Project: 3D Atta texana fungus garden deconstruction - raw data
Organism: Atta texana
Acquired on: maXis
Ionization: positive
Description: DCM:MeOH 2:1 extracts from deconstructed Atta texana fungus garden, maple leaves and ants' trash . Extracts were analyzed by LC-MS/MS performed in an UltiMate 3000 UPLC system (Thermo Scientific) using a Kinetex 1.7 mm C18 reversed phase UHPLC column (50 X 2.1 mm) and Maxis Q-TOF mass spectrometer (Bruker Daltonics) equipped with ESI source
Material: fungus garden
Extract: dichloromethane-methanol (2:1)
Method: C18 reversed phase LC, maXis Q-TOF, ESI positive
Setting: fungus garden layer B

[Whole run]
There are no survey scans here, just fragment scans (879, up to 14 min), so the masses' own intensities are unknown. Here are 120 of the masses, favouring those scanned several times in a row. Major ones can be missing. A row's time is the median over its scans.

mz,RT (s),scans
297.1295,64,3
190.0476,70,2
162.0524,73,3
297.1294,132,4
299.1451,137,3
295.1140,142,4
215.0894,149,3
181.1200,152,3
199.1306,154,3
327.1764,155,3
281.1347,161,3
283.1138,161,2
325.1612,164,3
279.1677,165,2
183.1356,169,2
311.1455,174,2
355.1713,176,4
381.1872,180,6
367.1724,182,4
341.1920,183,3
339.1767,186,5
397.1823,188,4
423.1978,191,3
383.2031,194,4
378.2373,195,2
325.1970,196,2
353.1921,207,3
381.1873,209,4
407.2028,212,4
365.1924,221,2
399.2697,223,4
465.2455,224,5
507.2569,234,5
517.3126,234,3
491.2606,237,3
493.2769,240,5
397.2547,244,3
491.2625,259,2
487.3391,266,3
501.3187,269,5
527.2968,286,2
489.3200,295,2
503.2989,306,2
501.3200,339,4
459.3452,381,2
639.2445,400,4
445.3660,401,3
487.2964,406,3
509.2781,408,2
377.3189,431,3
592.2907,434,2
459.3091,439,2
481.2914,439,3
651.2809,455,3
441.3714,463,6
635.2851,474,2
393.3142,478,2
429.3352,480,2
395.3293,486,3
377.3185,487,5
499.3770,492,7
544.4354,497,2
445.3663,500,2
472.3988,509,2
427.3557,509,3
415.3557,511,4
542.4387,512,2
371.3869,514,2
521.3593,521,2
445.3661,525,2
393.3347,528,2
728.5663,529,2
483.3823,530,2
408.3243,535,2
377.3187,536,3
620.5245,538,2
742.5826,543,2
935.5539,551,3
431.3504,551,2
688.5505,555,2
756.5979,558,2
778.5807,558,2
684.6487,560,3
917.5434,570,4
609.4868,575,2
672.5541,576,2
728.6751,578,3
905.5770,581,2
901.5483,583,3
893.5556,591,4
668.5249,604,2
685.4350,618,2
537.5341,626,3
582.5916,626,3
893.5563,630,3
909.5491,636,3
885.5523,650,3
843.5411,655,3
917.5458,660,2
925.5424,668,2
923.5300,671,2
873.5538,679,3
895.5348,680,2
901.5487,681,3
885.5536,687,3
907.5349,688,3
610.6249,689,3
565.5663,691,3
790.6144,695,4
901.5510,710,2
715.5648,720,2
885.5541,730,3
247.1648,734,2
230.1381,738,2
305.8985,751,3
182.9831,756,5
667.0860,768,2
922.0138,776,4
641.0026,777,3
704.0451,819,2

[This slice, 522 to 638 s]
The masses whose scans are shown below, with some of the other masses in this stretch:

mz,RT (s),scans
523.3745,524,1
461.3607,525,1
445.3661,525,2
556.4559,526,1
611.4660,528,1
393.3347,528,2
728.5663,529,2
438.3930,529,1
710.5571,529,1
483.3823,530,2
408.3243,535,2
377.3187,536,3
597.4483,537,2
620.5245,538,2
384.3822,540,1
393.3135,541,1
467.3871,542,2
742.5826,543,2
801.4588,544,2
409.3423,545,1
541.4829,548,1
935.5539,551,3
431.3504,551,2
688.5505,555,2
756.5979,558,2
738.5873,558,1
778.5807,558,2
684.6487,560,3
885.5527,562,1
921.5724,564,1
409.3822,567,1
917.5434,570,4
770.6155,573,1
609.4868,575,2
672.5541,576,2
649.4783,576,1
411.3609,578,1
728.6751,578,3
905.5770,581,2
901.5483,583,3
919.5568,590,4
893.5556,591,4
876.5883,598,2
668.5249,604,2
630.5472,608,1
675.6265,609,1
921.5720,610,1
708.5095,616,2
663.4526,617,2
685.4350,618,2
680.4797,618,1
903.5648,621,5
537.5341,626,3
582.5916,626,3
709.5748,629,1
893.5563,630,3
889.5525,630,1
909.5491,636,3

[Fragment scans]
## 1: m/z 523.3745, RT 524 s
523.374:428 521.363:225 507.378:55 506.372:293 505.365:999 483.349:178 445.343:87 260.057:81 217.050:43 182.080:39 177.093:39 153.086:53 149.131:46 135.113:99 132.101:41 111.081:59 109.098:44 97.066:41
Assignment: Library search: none. Formula candidates: C29H51N2O6+, score 0.72. If right, neutral C29H50N2O6, [M+H]+. If C29H51N2O6+: fragment formulas: 505.365 C29H49N2O5+, 445.343 C27H45N2O3+, 217.050 C12H9O4+, 135.113 C5H15N2O2+, 132.101 C6H14NO2+. Mass differences fit H2O to 505.365.

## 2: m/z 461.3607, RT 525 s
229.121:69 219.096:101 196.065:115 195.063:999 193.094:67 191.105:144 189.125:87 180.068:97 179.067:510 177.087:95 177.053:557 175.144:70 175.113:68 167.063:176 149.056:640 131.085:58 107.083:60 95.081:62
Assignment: Tentative composition C29H49O4+. This scan alone may not settle the call. Much of the strong signal is not assigned to this ion.

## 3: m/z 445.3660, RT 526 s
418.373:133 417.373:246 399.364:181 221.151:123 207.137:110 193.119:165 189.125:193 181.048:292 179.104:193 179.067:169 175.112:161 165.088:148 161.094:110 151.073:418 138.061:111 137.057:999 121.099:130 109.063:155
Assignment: Tentative composition C29H49O3+. This scan alone may not settle the call. Much of the strong signal is not assigned to this ion.

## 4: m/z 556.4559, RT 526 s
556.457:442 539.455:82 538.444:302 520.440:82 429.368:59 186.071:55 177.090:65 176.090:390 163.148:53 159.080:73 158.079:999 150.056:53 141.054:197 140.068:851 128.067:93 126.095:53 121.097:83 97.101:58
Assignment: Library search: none. No confident formula. Mass differences fit H2O to 538.444. Low-mass fragments fit 163.148 C12H19+, 121.097 C4H13N2O2+, 97.101 C7H13+.

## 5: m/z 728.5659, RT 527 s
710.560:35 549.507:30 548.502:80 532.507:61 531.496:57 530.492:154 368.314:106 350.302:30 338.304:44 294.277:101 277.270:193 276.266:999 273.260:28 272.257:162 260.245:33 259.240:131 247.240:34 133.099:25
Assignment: The ion is C41H78NO9+. This scan alone may not settle the call.

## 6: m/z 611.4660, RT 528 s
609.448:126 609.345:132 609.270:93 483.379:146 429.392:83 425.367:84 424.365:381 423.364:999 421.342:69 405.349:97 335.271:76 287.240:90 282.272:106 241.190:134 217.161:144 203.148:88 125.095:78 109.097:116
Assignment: Tentative composition C39H63O5+. This scan alone may not settle the call.

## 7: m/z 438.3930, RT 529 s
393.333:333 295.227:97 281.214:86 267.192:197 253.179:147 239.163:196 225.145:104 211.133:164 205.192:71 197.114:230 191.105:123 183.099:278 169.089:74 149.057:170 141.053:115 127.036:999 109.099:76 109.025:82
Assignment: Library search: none. No confident formula.

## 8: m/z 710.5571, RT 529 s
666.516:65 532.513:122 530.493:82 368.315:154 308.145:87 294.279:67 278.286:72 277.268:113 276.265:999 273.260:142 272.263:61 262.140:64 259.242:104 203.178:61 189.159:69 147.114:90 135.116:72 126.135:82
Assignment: The ion is C41H76NO8+. Much of the strong signal is not assigned to this ion.

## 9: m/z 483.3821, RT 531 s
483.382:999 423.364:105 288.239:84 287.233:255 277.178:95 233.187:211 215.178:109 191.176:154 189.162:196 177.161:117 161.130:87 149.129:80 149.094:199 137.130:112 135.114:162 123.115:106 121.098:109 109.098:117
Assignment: Tentative composition C32H51O3+. This scan alone may not settle the call. Much of the strong signal is not assigned to this ion.

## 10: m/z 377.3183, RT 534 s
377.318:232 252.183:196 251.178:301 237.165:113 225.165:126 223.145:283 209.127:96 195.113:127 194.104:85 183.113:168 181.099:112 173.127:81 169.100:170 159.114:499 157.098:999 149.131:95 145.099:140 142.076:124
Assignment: Tentative composition C28H41+. This scan alone may not settle the call. Much of the strong signal is not assigned to this ion.

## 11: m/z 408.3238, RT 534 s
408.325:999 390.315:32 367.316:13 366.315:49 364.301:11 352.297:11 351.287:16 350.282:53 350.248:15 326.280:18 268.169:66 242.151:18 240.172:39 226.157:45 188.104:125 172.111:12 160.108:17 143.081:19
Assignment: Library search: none. No confident formula. Low-mass fragments fit 172.111 C12H14N+, 143.081 C6H11N2O2+.

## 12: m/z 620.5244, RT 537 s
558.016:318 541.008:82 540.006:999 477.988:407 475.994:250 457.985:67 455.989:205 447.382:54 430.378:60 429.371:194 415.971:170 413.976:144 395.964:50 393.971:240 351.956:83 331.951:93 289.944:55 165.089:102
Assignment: Tentative composition C38H70NO5+. Much of the strong signal is not assigned to this ion.

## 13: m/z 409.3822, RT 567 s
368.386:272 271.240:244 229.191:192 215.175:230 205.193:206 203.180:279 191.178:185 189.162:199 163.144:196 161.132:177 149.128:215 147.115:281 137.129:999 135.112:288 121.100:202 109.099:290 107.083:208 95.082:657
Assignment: The ion is C30H49+. This scan alone may not settle the call. Much of the strong signal is not assigned to this ion.

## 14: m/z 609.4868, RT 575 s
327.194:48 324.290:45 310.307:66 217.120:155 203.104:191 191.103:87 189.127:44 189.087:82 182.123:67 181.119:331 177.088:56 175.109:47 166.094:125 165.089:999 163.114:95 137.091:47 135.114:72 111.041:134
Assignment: Tentative composition C40H65O4+. This scan alone may not settle the call. Much of the strong signal is not assigned to this ion.

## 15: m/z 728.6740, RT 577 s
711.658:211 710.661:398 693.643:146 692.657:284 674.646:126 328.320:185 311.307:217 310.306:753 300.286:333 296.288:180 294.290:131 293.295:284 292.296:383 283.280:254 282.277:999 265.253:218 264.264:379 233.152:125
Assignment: Tentative composition C44H90NO6+. Much of the strong signal is not assigned to this ion.

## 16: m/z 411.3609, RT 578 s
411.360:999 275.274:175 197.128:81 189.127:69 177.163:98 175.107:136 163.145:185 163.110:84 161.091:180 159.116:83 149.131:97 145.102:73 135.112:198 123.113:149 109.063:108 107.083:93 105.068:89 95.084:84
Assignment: The ion is C29H47O+. This scan alone may not settle the call.

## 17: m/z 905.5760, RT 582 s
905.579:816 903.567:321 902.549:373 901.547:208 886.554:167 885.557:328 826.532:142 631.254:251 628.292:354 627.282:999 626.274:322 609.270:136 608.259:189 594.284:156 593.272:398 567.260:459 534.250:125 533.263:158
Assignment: Tentative composition C55H77N4O7+. Estimated probability 0.58. Class: Tetrapyrroles and derivatives.
Assigned peaks:
- 533.263 C31H37N2O6+
- 534.250 C31H36NO7+
- 567.260 C33H35N4O5+
- 593.272 C35H37N4O5+
- 594.284 C37H40NO6+
- 609.270 C35H37N4O6+
- 626.274 C35H38N4O7+•
- 627.282 C35H39N4O7+
- 826.532 C50H72N3O7+ (C5H5N lost)
- 905.579 precursor
Possible structures for C55H76N4O7 [M+H]+ (probability):
- 0.10 CCC1c2cc3[nH]c4c(c3C)C(=O)C(O)(C(=O)OC)c4c3nc(cc4[nH]c(cc(n2)C1C)c(C(C)=O)c4C)C(C)C3CCC(=O)OCC=C(C)CCCC(C)CCCC(C)CCCC(C)C
- 0.07 C=Cc1c2[nH]c(c1C)C=C1NC(C3=c4[nH]c(c(C)c4C(=O)C3C(=O)OC)=Cc3[nH]c(c(=CO)c3CC)=C2O)C(CCC(=O)OCC=C(C)CCCC(C)CCCC(C)CCCC(C)C)C1C
- 0.83 not listed

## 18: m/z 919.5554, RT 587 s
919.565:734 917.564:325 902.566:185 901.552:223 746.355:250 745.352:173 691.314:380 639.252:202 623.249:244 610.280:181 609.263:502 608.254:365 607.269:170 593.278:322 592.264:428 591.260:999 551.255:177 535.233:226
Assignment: Tentative composition C55H75N4O8+. This scan alone may not settle the call. Estimated probability 0.80.
Assigned peaks:
- 551.255 C34H35N2O5+
- 591.260 C35H35N4O5+
- 593.278 C35H37N4O5+
- 607.269 C38H39O7+
- 608.254 C36H36N2O7+•
- 610.280 C37H40NO7+
- 623.249 C35H35N4O7+
- 691.314 C40H43N4O7+
- 746.355 C45H50N2O8+•
- 919.565 precursor

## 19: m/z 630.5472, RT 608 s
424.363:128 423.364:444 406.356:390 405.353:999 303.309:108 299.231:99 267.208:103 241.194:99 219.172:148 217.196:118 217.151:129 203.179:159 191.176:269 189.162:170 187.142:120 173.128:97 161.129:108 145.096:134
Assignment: The ion is C40H72NO4+. This scan alone may not settle the call. Much of the strong signal is not assigned to this ion.

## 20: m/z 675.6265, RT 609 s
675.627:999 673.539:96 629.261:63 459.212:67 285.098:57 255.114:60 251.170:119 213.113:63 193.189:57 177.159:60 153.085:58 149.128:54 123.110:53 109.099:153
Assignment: Tentative composition C42H84NaO4+. This ion alone may not settle the call.

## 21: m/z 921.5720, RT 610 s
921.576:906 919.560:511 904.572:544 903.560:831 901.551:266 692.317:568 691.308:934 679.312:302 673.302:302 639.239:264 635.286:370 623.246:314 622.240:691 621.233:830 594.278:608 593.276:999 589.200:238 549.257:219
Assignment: Tentative composition C55H77N4O8+. This ion alone may not settle the call. Estimated probability 0.70.
Assigned peaks:
- 549.257 C31H37N2O7+
- 593.276 C35H37N4O5+
- 594.278 C32H40N3O8+
- 621.233 C37H35NO8+•
- 622.240 C37H36NO8+
- 635.286 C37H39N4O6+
- 679.312 C39H43N4O7+
- 692.317 C40H44N4O7+•
- 903.560 C55H75N4O7+ (H2O lost)
- 904.572 C55H76N4O7+•
- 921.576 precursor

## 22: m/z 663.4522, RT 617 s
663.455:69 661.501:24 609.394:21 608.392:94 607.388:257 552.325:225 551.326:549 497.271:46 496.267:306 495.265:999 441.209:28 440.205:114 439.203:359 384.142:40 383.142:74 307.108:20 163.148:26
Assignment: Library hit: Tris(2,4-di-tert-butylphenyl)phosphate; C42H63O4P; [M+H]+; CC(C)(C)c1ccc(OP(=O)(Oc2ccc(C(C)(C)C)cc2C(C)(C)C)Oc2ccc(C(C)(C)C)cc2C(C)(C)C)c(C(C)(C)C)c1. A positional isomer or stereoisomer could give the same spectrum. Belongs to Organic phosphoric acids and derivatives.
Assigned peaks:
- 383.142 C22H24O4P+
- 439.203 C26H32O4P+
- 495.265 C30H40O4P+
- 551.326 C34H48O4P+
- 607.388 C38H56O4P+ (C4H8 lost)
- 663.455 precursor

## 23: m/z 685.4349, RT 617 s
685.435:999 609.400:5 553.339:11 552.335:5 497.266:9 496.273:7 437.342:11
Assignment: Elutes with scan 22, and together they fit one molecule, C42H63O4P, as [M+H]+ there and [M+Na]+ here. That would make the ion C42H63NaO4P+.

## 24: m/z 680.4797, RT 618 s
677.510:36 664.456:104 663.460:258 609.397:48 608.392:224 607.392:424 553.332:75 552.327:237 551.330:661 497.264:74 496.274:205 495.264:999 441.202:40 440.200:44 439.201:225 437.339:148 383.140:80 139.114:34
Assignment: Comes out with scan 22, and together they fit one molecule, C42H63O4P, as [M+H]+ there and [M+NH4]+ here. [M+NH4]+ of C42H63O4P, probably Tris(2,4-di-tert-butylphenyl)phosphate, CC(C)(C)c1ccc(OP(=O)(Oc2ccc(C(C)(C)C)cc2C(C)(C)C)Oc2ccc(C(C)(C)C)cc2C(C)(C)C)c(C(C)(C)C)c1. Estimated probability 0.73. Class: Organic phosphoric acids and derivatives.
Assigned peaks:
- 383.140 C22H24O4P+
- 439.201 C26H32O4P+
- 440.200 C25H31NO4P+
- 495.264 C30H40O4P+
- 496.274 C30H41O4P+•
- 551.330 C34H48O4P+
- 607.392 C38H56O4P+ (C4H11N lost)
Possible structures for C42H63O4P [M+NH4]+ (probability):
- 0.73 Tris(2,4-di-tert-butylphenyl)phosphate, CC(C)(C)c1ccc(OP(=O)(Oc2ccc(C(C)(C)C)cc2C(C)(C)C)Oc2ccc(C(C)(C)C)cc2C(C)(C)C)c(C(C)(C)C)c1
- 0.27 not listed

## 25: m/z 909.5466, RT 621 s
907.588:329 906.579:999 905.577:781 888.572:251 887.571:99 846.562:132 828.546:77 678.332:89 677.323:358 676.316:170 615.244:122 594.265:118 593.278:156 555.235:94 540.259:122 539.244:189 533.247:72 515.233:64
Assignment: Tentative composition C55H74N4NaO6+. This ion alone may not settle the call. Much of the strong signal is not assigned to this ion.

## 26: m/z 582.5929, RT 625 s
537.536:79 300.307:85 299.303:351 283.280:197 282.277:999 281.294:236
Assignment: Tentative composition C36H76N3O2+. This scan alone may not settle the call.

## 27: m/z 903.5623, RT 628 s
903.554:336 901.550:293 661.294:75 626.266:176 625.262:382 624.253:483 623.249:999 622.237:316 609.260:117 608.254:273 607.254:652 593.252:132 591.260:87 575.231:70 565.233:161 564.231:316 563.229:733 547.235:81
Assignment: Ion C55H75N4O7+, likely [M+H]+ of C55H74N4O7; structure open. Estimated probability 0.82. Class: Tetrapyrroles and derivatives.
Assigned peaks:
- 547.235 C33H31N4O4+
- 563.229 C33H31N4O5+
- 575.231 C34H31N4O5+
- 591.260 C35H35N4O5+
- 593.252 C37H37O7+
- 607.254 C35H35N4O6+
- 608.254 C36H36N2O7+•
- 623.249 C35H35N4O7+
- 625.262 C35H37N4O7+
Possible structures for C55H74N4O7 [M+H]+ (probability):
- 0.07 CCC1=C(C)C2=NC1=CC1=C(C)C3=C(O)C(O)(C(=O)OC)C(=C4NC(=CC5=NC(=C2)C(C(C)=O)=C5C)C(C)C4CCC(=O)OCC=C(C)CCCC(C)CCCC(C)CCCC(C)C)C3=N1
- 0.06 C=Cc1c(C)c2cc3nc(c4c5nc(cc6[nH]c(cc1[nH]2)c(C)c6CC)C(C)=C5C(=O)OC4(O)C(=O)OC)C(CCC(=O)OCC=C(C)CCCC(C)CCCC(C)CCCC(C)C)C3C
- 0.87 not listed

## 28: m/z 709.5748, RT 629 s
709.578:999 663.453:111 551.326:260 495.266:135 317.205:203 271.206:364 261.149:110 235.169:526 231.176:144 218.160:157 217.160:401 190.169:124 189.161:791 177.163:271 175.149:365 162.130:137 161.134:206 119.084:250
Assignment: The ion is C46H77O5+. This scan alone may not settle the call.

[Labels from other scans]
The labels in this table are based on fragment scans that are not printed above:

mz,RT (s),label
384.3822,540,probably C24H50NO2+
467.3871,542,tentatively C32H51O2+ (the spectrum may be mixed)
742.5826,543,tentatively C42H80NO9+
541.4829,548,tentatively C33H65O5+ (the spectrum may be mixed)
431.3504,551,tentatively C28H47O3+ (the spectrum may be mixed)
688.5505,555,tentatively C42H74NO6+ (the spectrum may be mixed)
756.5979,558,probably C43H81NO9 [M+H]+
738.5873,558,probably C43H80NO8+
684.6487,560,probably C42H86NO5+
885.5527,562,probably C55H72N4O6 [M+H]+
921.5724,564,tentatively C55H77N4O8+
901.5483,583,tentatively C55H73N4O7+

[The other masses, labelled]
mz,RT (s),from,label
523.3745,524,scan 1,unassigned
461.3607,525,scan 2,tentatively C29H49O4+ (the spectrum may be mixed)
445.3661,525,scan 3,tentatively C29H49O3+ (the spectrum may be mixed)
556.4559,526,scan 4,unassigned
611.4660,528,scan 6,tentatively C39H63O5+
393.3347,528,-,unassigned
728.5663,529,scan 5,probably C41H78NO9+
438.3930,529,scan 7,unassigned
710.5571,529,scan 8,probably C41H76NO8+ (the spectrum may be mixed)
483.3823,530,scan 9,tentatively C32H51O3+ (the spectrum may be mixed)
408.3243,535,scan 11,unassigned
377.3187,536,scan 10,tentatively C28H41+ (the spectrum may be mixed)
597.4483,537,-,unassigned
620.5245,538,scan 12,tentatively C38H70NO5+ (the spectrum may be mixed)
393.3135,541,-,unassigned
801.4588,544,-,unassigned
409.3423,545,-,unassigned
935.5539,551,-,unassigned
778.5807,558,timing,probably [M+Na]+ of the molecule that gives 756.5979 (C43H81NO9)
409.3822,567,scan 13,probably C30H49+ (the spectrum may be mixed)
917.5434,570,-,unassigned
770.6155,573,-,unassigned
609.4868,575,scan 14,tentatively C40H65O4+ (the spectrum may be mixed)
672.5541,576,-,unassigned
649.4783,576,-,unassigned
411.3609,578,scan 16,probably C29H47O+
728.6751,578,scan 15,tentatively C44H90NO6+ (the spectrum may be mixed)
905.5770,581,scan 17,tentatively C55H77N4O7+
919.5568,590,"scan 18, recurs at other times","tentatively C55H75N4O8+ (perhaps background, or a peak's tail)"
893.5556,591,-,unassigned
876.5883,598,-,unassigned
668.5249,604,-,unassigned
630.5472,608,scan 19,probably C40H72NO4+ (the spectrum may be mixed)
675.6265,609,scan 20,tentatively C42H84NaO4+
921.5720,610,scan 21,tentatively C55H77N4O8+
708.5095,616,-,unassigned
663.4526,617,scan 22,"putatively Tris(2,4-di-tert-butylphenyl)phosphate, C42H63O4P [M+H]+, usually a lab contaminant"
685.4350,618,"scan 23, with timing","probably [M+Na]+ of the molecule that gives 663.4526 (putatively Tris(2,4-di-tert-butylphenyl)phosphate), usually a lab contaminant"
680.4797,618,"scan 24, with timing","probably [M+NH4]+ of the molecule that gives 663.4526 (putatively Tris(2,4-di-tert-butylphenyl)phosphate), usually a lab contaminant"
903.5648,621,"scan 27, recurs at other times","probably C55H74N4O7 [M+H]+ (perhaps background, or a peak's tail)"
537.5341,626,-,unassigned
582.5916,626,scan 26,tentatively C36H76N3O2+
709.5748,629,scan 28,probably C46H77O5+
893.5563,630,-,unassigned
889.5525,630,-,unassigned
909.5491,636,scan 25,tentatively C55H74N4NaO6+ (the spectrum may be mixed)

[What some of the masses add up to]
- At 558 s, 2 masses probably come from one molecule, C43H81NO9: 756.5979 [M+H]+ and 778.5807 [M+Na]+.
- At 617 s, 3 masses probably come from one molecule, putatively Tris(2,4-di-tert-butylphenyl)phosphate (C42H63O4P), usually a lab contaminant: 663.4526 [M+H]+, 685.4350 [M+Na]+ and 680.4797 [M+NH4]+.